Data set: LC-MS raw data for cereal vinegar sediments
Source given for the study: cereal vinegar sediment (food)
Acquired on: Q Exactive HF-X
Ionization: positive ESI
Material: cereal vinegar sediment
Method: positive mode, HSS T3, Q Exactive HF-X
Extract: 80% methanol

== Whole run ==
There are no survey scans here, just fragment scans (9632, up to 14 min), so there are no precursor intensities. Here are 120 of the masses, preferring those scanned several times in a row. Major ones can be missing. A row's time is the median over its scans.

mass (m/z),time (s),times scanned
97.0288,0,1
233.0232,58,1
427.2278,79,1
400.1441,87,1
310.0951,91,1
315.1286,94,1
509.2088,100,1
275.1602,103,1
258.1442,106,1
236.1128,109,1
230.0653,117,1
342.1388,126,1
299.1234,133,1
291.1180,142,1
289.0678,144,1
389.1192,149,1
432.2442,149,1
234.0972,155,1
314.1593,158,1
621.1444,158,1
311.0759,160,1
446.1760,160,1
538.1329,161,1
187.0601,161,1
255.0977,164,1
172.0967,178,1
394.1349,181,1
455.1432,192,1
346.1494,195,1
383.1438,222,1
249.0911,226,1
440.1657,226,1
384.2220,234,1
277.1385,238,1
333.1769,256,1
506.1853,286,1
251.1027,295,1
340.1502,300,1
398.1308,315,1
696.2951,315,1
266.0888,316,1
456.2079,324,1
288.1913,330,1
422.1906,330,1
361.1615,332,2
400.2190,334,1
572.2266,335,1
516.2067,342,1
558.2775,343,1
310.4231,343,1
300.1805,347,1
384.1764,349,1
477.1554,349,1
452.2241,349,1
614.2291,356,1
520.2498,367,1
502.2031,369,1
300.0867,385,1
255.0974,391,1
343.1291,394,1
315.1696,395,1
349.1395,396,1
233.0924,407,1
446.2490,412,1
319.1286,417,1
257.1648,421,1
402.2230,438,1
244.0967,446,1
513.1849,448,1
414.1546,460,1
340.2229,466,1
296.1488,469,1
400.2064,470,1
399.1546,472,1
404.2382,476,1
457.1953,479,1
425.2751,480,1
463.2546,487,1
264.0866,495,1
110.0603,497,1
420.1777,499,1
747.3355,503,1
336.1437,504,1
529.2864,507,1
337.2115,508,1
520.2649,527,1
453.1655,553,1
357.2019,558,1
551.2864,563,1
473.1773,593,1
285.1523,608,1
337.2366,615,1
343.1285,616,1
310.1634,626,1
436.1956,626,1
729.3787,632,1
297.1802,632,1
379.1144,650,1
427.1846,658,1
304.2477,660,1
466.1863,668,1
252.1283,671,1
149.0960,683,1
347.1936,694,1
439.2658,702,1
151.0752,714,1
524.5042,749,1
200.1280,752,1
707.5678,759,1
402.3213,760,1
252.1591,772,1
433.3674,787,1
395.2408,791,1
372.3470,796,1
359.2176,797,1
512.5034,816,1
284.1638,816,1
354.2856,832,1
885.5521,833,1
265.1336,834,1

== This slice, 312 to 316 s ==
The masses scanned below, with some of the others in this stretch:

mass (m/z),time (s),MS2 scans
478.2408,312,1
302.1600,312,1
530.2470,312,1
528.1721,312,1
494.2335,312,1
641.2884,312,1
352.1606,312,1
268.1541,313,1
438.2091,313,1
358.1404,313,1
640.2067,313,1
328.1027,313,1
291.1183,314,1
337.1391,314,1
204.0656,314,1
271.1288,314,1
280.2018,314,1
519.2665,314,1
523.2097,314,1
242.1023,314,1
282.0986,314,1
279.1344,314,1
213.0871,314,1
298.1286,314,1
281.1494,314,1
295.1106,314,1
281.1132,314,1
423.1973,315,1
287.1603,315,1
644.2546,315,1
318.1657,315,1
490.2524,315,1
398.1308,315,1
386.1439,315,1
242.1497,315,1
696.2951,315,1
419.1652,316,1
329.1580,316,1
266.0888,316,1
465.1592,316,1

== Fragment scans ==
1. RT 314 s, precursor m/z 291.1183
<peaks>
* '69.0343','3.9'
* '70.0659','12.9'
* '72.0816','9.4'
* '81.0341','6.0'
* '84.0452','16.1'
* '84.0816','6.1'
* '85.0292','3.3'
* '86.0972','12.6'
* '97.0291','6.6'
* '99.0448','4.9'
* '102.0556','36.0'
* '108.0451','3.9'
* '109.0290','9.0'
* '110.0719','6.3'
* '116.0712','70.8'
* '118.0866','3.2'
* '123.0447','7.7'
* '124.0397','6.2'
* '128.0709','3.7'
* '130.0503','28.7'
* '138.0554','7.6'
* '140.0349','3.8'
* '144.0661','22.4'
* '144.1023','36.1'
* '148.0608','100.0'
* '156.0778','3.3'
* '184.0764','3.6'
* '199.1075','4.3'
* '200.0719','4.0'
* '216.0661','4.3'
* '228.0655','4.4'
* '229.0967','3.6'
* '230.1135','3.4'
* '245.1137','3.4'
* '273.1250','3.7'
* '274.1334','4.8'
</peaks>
Tentatively CC(O)C(=O)NC(C)C(=O)NC(CCC(=O)O)C(=O)O or a related isomer (C11H18N2O7, [M+H]+).
Peak assignments:
- m/z 148.0608 C5H10NO4+ (loss of C6H9NO3)
- m/z 144.1023 C7H14NO2+ (loss of C4H5NO5)
- m/z 144.0661 C6H10NO3+ (loss of C5H9NO4)
- m/z 138.0554 C7H8NO2+ (loss of C4H11NO5)
- m/z 130.0503 C5H8NO3+ (loss of C6H11NO4)
- m/z 124.0397 C6H6NO2+ (loss of C5H13NO5)
- m/z 123.0447 C7H7O2+ (loss of C4H12N2O5)
- m/z 116.0712 C5H10NO2+ (loss of C6H9NO5)
- m/z 109.0290 C6H5O2+ (loss of C5H14N2O5)
- m/z 102.0556 C4H8NO2+ (loss of C7H11NO5)
- m/z 99.0448 C5H7O2+ (loss of C6H12N2O5)
- m/z 97.0291 C5H5O2+ (loss of C6H14N2O5)
- m/z 86.0972 C5H12N+
- m/z 84.0816 C5H10N+
- m/z 84.0452 C4H6NO+
- m/z 81.0341 C5H5O+
- m/z 72.0816 C4H10N+
- m/z 70.0659 C4H8N+

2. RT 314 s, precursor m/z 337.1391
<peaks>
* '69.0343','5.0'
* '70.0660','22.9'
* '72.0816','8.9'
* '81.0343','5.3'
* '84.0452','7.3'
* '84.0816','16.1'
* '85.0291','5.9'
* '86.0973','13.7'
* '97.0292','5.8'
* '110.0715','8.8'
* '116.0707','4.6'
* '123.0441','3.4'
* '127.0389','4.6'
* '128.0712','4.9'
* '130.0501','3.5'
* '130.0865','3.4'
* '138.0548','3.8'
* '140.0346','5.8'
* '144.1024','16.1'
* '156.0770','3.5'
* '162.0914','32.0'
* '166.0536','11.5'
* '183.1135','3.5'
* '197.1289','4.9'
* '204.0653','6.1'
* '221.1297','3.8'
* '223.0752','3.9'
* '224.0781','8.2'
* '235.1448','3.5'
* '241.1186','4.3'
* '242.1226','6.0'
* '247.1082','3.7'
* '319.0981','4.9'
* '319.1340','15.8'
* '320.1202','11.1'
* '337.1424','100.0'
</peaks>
Ion formula probably C16H21N2O6+. This scan alone may not settle the call.
Peak assignments:
- m/z 337.1424 C16H21N2O6+ precursor
- m/z 247.1082 C13H15N2O3+ (loss of C3H6O3)
- m/z 241.1186 C11H17N2O4+ (loss of C5H4O2)
- m/z 235.1448 C13H19N2O2+ (loss of C3H2O4)
- m/z 221.1297 C12H17N2O2+ (loss of C4H4O4)
- m/z 197.1289 C10H17N2O2+ (loss of C6H4O4)
- m/z 183.1135 C9H15N2O2+ (loss of C7H6O4)
- m/z 166.0536 C11H6N2+•
- m/z 162.0914 C10H12NO+ (loss of C6H9NO5)
- m/z 144.1024 C7H14NO2+ (loss of C9H7NO4)
- m/z 140.0346 C6H6NO3+ (loss of C10H15NO3)
- m/z 138.0548 C7H8NO2+ (loss of C9H13NO4)
- m/z 130.0865 C6H12NO2+
- m/z 130.0501 C5H8NO3+
- m/z 128.0712 C6H10NO2+
- m/z 127.0389 C6H7O3+
- m/z 123.0441 C7H7O2+
- m/z 116.0707 C5H10NO2+
- m/z 97.0292 C5H5O2+
- m/z 86.0973 C5H12N+
- m/z 85.0291 C4H5O2+
- m/z 84.0816 C5H10N+
- m/z 84.0452 C4H6NO+
- m/z 81.0343 C5H5O+
- m/z 72.0816 C4H10N+
- m/z 70.0660 C4H8N+
- m/z 69.0343 C4H5O+

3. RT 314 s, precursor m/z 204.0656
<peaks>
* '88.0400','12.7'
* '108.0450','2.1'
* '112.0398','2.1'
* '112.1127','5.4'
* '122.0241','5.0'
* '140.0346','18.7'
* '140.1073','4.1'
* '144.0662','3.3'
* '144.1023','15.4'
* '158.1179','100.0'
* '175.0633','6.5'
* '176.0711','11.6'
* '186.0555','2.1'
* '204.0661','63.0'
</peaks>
Ion formula probably C11H10NO3+. The call may need more than this one scan.

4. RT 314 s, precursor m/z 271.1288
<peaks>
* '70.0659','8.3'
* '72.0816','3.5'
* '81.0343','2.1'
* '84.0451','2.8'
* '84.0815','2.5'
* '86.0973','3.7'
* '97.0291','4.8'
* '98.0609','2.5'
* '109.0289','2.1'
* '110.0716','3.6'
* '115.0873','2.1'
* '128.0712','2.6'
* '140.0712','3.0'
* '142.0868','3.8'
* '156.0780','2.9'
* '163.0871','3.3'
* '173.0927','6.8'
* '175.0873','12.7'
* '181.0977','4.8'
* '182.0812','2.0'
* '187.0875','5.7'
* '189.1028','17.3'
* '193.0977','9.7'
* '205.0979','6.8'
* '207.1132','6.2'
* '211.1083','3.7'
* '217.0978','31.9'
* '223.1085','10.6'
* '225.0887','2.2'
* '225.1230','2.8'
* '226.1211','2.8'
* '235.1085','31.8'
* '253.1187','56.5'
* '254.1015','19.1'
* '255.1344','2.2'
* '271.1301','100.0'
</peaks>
Ion formula C12H19N2O5+; adduct and structure open.
Peak assignments:
- m/z 271.1301 C12H19N2O5+ precursor
- m/z 253.1187 C12H17N2O4+ (loss of H2O)
- m/z 235.1085 C12H15N2O3+ (loss of 2 H2O)
- m/z 223.1085 C11H15N2O3+ (loss of CH4O2)
- m/z 217.0978 C12H13N2O2+ (loss of 3 H2O)
- m/z 211.1083 C10H15N2O3+ (loss of C2H4O2)
- m/z 207.1132 C11H15N2O2+ (loss of CH2O2 + H2O)
- m/z 205.0979 C11H13N2O2+
- m/z 193.0977 C10H13N2O2+ (loss of C2H6O3)
- m/z 189.1028 C11H13N2O+
- m/z 187.0875 C11H11N2O+
- m/z 181.0977 C9H13N2O2+ (loss of C3H6O3)
- m/z 175.0873 C10H11N2O+
- m/z 173.0927 C7H13N2O3+ (loss of C5H6O2)
- m/z 163.0871 C9H11N2O+ (loss of C3H8O4)
- m/z 142.0868 C7H12NO2+ (loss of C5H7NO3)
- m/z 140.0712 C7H10NO2+ (loss of C5H9NO3)
- m/z 128.0712 C6H10NO2+ (loss of C6H9NO3)
- m/z 98.0609 C5H8NO+ (loss of C7H11NO4)
- m/z 97.0291 C5H5O2+ (loss of C7H14N2O3)
- m/z 86.0973 C5H12N+ (loss of C7H7NO5)
- m/z 84.0815 C5H10N+ (loss of C7H9NO5)
- m/z 84.0451 C4H6NO+ (loss of C8H13NO4)
- m/z 72.0816 C4H10N+ (loss of C8H9NO5)
- m/z 70.0659 C4H8N+

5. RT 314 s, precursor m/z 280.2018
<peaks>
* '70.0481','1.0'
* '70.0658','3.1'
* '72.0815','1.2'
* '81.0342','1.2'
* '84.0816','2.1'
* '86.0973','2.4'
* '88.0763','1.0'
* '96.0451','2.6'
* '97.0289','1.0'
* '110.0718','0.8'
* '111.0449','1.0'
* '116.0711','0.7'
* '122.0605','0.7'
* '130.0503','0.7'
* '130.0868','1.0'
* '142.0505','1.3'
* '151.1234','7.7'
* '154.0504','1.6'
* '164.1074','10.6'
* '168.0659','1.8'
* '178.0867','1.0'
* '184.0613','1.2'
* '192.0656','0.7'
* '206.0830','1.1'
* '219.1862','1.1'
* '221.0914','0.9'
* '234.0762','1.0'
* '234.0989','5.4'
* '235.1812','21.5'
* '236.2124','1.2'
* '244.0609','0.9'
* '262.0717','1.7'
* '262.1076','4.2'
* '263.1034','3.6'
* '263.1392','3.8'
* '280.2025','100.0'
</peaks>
Losses from the precursor: CH3NO to 235.1812. Small ions: 164.1074 C10H14NO+, 151.1234 C9H15N2+, 96.0451 C5H6NO+, 86.0973 C5H12N+, 84.0816 C5H10N+, 81.0342 C5H5O+, 72.0815 C4H10N+, 70.0658 C4H8N+. Candidate ion formulas, none certain: C15H26N3O2+, score 0.48.

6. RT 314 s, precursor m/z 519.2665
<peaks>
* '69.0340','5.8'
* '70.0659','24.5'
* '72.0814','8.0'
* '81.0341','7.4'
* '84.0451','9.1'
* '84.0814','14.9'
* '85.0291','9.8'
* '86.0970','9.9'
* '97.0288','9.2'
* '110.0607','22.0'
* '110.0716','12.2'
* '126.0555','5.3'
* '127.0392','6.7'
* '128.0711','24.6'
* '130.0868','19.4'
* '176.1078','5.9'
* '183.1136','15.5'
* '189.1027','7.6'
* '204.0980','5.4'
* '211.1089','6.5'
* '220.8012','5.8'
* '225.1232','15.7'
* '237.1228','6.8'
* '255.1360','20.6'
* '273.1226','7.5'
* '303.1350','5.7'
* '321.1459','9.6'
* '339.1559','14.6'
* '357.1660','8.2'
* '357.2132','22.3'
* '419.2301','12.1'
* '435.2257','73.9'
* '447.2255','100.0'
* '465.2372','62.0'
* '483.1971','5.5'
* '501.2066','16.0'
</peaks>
Losses from the precursor: 3 H2O to 465.2372. Small ions: 130.0868 C6H12NO2+, 128.0711 C6H10NO2+, 127.0392 C6H7O3+, 126.0555 C6H8NO2+, 110.0716 C5H8N3+, 110.0607 C6H8NO+, 97.0288 C5H5O2+, 86.0970 C5H12N+, 85.0291 C4H5O2+, 84.0814 C5H10N+, 84.0451 C4H6NO+, 81.0341 C5H5O+, 72.0814 C4H10N+, 70.0659 C4H8N+, 69.0340 C4H5O+. Often a marker: 70.0659 (proline immonium); isomers are possible.

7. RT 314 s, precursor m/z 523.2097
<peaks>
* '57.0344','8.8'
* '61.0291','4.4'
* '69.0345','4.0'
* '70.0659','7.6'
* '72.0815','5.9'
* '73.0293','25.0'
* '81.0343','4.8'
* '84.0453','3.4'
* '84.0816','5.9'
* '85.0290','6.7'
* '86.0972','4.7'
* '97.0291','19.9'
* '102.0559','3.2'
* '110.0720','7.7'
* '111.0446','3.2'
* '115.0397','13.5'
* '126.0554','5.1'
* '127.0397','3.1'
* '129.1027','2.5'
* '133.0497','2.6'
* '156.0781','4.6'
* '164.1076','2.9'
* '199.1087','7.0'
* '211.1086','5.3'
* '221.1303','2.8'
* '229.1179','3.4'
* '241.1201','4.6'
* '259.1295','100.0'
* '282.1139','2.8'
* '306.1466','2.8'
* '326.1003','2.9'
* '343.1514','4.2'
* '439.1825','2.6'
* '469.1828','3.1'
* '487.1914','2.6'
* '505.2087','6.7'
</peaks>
Small ions: 126.0554 C6H8NO2+, 115.0397 C5H7O3+, 110.0720 C5H8N3+, 97.0291 C5H5O2+, 85.0290 C4H5O2+, 84.0816 C5H10N+, 73.0293 C3H5O2+, 72.0815 C4H10N+, 70.0659 C4H8N+.

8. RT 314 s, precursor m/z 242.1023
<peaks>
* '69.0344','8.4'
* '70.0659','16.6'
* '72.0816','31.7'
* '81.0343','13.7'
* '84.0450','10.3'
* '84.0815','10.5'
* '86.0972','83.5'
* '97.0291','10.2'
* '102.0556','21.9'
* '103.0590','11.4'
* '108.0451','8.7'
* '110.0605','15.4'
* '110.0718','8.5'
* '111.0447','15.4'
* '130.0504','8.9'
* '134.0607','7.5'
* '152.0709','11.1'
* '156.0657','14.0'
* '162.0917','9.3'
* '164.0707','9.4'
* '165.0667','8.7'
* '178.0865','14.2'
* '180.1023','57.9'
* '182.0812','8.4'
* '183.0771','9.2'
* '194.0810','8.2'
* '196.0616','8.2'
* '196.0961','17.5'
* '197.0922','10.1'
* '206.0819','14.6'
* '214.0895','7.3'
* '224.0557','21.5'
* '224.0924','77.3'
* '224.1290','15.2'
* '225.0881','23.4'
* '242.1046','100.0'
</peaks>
Ion formula C11H16NO5+; adduct and structure open.
Peak assignments:
- m/z 242.1046 C11H16NO5+ precursor
- m/z 224.0924 C11H14NO4+ (loss of H2O)
- m/z 206.0819 C11H12NO3+ (loss of 2 H2O)
- m/z 196.0616 C9H10NO4+ (loss of C2H6O)
- m/z 182.0812 C9H12NO3+ (loss of C2H4O2)
- m/z 180.1023 C10H14NO2+ (loss of CH2O3)
- m/z 178.0865 C10H12NO2+ (loss of CH2O2 + H2O)
- m/z 164.0707 C9H10NO2+ (loss of C2H6O3)
- m/z 162.0917 C10H12NO+ (loss of CH4O4)
- m/z 156.0657 C7H10NO3+ (loss of C4H6O2)
- m/z 152.0709 C8H10NO2+ (loss of C3H6O3)
- m/z 134.0607 C8H8NO+ (loss of C3H8O4)
- m/z 130.0504 C5H8NO3+ (loss of C6H8O2)
- m/z 111.0447 C6H7O2+ (loss of C5H9NO3)
- m/z 110.0605 C6H8NO+ (loss of C5H8O4)
- m/z 108.0451 C6H6NO+ (loss of C5H10O4)
- m/z 102.0556 C4H8NO2+ (loss of C7H8O3)
- m/z 97.0291 C5H5O2+ (loss of C6H11NO3)
- m/z 86.0972 C5H12N+ (loss of C6H4O5)
- m/z 84.0815 C5H10N+ (loss of C6H6O5)
- m/z 84.0450 C4H6NO+ (loss of C7H10O4)
- m/z 81.0343 C5H5O+ (loss of C6H11NO4)
- m/z 72.0816 C4H10N+ (loss of C7H6O5)
- m/z 70.0659 C4H8N+ (loss of C7H8O5)
- m/z 69.0344 C4H5O+ (loss of C7H11NO4)

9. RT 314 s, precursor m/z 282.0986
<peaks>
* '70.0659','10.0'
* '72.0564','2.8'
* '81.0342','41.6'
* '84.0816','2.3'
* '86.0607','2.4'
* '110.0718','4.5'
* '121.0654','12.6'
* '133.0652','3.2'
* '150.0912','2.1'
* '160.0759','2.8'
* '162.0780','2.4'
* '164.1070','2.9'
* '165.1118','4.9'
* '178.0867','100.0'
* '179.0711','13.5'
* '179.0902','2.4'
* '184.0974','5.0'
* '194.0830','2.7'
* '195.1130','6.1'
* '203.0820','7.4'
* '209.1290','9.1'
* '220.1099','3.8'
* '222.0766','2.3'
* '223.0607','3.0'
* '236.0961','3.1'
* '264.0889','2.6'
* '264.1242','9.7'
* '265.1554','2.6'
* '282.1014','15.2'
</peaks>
Small ions: 121.0654 C8H9O+, 81.0342 C5H5O+, 70.0659 C4H8N+.

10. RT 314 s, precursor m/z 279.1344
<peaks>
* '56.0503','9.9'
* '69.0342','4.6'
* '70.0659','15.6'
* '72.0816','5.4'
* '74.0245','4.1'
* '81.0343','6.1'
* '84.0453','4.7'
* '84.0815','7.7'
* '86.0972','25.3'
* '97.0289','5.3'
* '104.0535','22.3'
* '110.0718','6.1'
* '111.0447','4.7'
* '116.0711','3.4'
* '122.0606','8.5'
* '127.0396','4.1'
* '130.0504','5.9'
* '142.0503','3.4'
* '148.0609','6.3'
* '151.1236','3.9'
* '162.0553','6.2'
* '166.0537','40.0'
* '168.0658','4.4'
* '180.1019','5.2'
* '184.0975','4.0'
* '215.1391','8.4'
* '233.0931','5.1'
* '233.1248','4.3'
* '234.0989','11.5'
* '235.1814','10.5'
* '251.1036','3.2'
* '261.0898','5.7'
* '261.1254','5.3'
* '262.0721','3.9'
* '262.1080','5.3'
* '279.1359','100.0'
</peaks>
Losses from the precursor: H2O to 261.1254, C2H6O to 233.0931. Small ions: 151.1236 C9H15N2+, 148.0609 C5H10NO4+, 142.0503 C6H8NO3+, 130.0504 C5H8NO3+, 127.0396 C6H7O3+, 122.0606 C7H8NO+, 116.0711 C5H10NO2+, 111.0447 C6H7O2+, 110.0718 C5H8N3+, 97.0289 C5H5O2+, 86.0972 C5H12N+, 84.0815 C5H10N+, 84.0453 C4H6NO+, 81.0343 C5H5O+, 74.0245 C2H4NO2+, 72.0816 C4H10N+, 70.0659 C4H8N+, 69.0342 C4H5O+, 56.0503 C3H6N+. Often a marker: 110.0718 (histidine immonium), 86.0972 (leucine or isoleucine immonium), 84.0815 (lysine or pipecolate immonium); isomers are possible.

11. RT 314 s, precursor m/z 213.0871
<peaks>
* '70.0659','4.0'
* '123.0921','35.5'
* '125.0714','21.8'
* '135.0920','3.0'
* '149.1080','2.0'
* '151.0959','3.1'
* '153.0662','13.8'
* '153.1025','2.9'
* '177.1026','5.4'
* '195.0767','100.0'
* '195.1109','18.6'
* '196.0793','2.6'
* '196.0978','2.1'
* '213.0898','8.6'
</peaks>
Ion formula C9H13N2O4+; adduct and structure open. Possibly formed in the source.
Peak assignments:
- m/z 213.0898 C9H13N2O4+ precursor
- m/z 195.0767 C9H11N2O3+ (loss of H2O)
- m/z 153.0662 C7H9N2O2+ (loss of C2H4O2)
- m/z 125.0714 C6H9N2O+ (loss of C3H4O3)
- m/z 123.0921 C7H11N2+ (loss of C2H2O4)

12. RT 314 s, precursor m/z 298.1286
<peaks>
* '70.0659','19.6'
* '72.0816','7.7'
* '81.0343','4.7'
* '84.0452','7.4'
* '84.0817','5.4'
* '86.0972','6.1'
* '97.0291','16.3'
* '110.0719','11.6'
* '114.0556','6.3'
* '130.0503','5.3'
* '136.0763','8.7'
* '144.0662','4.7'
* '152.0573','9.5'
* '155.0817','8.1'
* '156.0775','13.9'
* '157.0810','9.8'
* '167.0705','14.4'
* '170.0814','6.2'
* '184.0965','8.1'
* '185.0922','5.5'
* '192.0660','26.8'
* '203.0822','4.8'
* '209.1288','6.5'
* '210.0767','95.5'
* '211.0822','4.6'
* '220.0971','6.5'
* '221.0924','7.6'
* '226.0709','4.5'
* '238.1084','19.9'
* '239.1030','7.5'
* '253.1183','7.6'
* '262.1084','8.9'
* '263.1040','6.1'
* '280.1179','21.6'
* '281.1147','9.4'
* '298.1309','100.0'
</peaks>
Ion formula probably C14H20NO6+.
Peak assignments:
- m/z 298.1309 C14H20NO6+ precursor
- m/z 262.1084 C14H16NO4+ (loss of 2 H2O)
- m/z 238.1084 C12H16NO4+ (loss of C2H4O2)
- m/z 220.0971 C12H14NO3+ (loss of C2H6O3)
- m/z 210.0767 C10H12NO4+ (loss of C4H8O2)
- m/z 192.0660 C10H10NO3+ (loss of C4H10O3)
- m/z 170.0814 C8H12NO3+ (loss of C6H8O3)
- m/z 167.0705 C9H11O3+ (loss of C5H9NO3)
- m/z 144.0662 C6H10NO3+ (loss of C8H10O3)
- m/z 136.0763 C8H10NO+ (loss of C6H10O5)
- m/z 130.0503 C5H8NO3+ (loss of C9H12O3)
- m/z 114.0556 C5H8NO2+ (loss of C9H12O4)
- m/z 97.0291 C5H5O2+
- m/z 86.0972 C5H12N+
- m/z 84.0817 C5H10N+
- m/z 84.0452 C4H6NO+
- m/z 81.0343 C5H5O+
- m/z 72.0816 C4H10N+
- m/z 70.0659 C4H8N+

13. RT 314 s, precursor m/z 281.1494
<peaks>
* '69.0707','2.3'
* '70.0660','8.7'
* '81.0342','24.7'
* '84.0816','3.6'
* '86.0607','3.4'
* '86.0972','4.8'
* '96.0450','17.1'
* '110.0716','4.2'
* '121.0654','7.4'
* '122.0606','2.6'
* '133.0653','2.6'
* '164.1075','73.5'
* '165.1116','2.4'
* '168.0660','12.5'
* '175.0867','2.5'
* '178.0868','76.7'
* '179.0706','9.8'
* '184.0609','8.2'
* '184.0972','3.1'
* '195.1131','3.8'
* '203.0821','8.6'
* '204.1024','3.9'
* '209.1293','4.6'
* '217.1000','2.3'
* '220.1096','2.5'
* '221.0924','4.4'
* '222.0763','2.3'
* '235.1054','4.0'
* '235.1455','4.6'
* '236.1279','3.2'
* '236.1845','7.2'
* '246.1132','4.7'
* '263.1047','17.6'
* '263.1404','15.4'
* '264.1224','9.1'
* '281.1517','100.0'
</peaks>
Ion formula C14H21N2O4+; adduct and structure open.
Peak assignments:
- m/z 281.1517 C14H21N2O4+ precursor
- m/z 263.1404 C14H19N2O3+ (loss of H2O)
- m/z 246.1132 C14H16NO3+ (loss of H2O + NH3)
- m/z 235.1455 C13H19N2O2+ (loss of CH2O2)
- m/z 221.0924 C11H13N2O3+ (loss of C3H8O)
- m/z 209.1293 C11H17N2O2+ (loss of C3H4O2)
- m/z 204.1024 C12H14NO2+ (loss of C2H7NO2)
- m/z 203.0821 C11H11N2O2+
- m/z 195.1131 C10H15N2O2+ (loss of C4H6O2)
- m/z 184.0972 C9H14NO3+ (loss of C5H7NO)
- m/z 184.0609 C8H10NO4+ (loss of C6H11N)
- m/z 179.0706 C10H11O3+ (loss of C4H10N2O)
- m/z 178.0868 C10H12NO2+ (loss of C4H9NO2)
- m/z 168.0660 C8H10NO3+ (loss of C6H11NO)
- m/z 164.1075 C10H14NO+ (loss of C4H7NO3)
- m/z 121.0654 C8H9O+ (loss of C6H12N2O3)
- m/z 96.0450 C5H6NO+ (loss of C9H15NO3)
- m/z 86.0972 C5H12N+ (loss of C9H9NO4)
- m/z 86.0607 C4H8NO+ (loss of C10H13NO3)
- m/z 84.0816 C5H10N+ (loss of C9H11NO4)
- m/z 81.0342 C5H5O+
- m/z 70.0660 C4H8N+

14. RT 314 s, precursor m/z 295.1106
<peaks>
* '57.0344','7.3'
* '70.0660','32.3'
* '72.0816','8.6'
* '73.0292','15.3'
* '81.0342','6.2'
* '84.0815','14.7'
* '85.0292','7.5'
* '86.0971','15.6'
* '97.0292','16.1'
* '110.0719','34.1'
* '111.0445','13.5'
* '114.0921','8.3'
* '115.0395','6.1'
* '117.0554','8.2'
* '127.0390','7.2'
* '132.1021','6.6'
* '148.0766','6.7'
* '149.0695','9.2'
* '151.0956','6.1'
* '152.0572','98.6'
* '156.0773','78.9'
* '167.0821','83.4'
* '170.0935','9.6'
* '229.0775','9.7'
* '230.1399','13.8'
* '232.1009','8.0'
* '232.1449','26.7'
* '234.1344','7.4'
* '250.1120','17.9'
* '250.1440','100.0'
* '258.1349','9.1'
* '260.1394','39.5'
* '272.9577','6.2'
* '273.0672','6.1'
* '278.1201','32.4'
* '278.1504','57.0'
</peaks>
Small ions: 167.0821 C8H11N2O2+, 117.0554 C5H9O3+, 115.0395 C5H7O3+, 114.0921 C6H12NO+, 111.0445 C6H7O2+, 97.0292 C5H5O2+, 86.0971 C5H12N+, 85.0292 C4H5O2+, 84.0815 C5H10N+, 81.0342 C5H5O+, 73.0292 C3H5O2+, 72.0816 C4H10N+. Often a marker: 86.0971 (leucine or isoleucine immonium); isomers are possible.

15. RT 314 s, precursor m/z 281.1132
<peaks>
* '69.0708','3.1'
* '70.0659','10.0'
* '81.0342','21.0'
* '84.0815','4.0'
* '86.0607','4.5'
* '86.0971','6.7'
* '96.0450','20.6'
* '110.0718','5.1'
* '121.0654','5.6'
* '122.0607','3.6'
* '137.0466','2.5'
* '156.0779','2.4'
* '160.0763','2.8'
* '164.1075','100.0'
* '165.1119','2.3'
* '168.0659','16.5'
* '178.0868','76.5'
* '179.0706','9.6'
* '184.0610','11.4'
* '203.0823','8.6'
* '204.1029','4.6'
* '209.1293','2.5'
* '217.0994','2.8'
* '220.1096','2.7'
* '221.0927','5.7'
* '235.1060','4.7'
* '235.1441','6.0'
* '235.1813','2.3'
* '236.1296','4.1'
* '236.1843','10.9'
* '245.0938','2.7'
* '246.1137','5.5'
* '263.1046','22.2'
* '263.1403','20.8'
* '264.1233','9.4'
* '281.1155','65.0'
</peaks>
Ion formula C13H17N2O5+; adduct and structure open. Likely class: Carboxylic acids and derivatives.
Peak assignments:
- m/z 281.1155 C13H17N2O5+ precursor
- m/z 263.1046 C13H15N2O4+ (loss of H2O)
- m/z 221.0927 C11H13N2O3+ (loss of C2H4O2)
- m/z 204.1029 C12H14NO2+ (loss of CH3NO3)
- m/z 203.0823 C11H11N2O2+ (loss of C2H6O3)
- m/z 184.0610 C8H10NO4+ (loss of C5H7NO)
- m/z 179.0706 C10H11O3+ (loss of C3H6N2O2)
- m/z 178.0868 C10H12NO2+ (loss of C3H5NO3)
- m/z 168.0659 C8H10NO3+ (loss of C5H7NO2)
- m/z 164.1075 C10H14NO+ (loss of C3H3NO4)
- m/z 121.0654 C8H9O+ (loss of C5H8N2O4)
- m/z 96.0450 C5H6NO+ (loss of C8H11NO4)
- m/z 86.0971 C5H12N+ (loss of C8H5NO5)
- m/z 86.0607 C4H8NO+ (loss of C9H9NO4)
- m/z 81.0342 C5H5O+
- m/z 70.0659 C4H8N+

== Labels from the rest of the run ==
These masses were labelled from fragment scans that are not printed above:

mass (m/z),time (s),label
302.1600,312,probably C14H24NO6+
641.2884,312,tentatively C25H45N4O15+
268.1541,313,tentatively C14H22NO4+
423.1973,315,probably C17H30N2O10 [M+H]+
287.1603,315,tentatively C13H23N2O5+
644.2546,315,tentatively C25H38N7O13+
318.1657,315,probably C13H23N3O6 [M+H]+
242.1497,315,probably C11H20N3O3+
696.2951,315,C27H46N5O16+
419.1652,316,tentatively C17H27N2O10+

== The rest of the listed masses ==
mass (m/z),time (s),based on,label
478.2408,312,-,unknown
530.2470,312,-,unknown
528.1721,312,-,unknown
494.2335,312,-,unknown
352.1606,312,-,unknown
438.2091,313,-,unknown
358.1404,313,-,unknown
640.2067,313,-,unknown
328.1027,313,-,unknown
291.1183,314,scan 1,"tentatively CC(O)C(=O)NC(C)C(=O)NC(CCC(=O)O)C(=O)O or an isomer, C11H18N2O7 [M+H]+"
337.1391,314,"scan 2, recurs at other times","tentatively C16H21N2O6+ (perhaps background, or a peak's tail)"
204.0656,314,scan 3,tentatively C11H10NO3+
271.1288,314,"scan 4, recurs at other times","C12H19N2O5+ (perhaps background, or a peak's tail)"
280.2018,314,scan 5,unknown
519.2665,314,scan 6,unknown
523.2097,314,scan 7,unknown
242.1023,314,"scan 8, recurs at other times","C11H16NO5+ (perhaps background, or a peak's tail)"
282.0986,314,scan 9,unknown
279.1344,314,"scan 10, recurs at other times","unknown (perhaps background, or a peak's tail)"
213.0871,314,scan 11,C9H13N2O4+
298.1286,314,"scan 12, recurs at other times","tentatively C14H20NO6+ (perhaps background, or a peak's tail)"
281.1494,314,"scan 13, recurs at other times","C14H21N2O4+ (perhaps background, or a peak's tail)"
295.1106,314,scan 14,unknown
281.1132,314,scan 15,C13H17N2O5+
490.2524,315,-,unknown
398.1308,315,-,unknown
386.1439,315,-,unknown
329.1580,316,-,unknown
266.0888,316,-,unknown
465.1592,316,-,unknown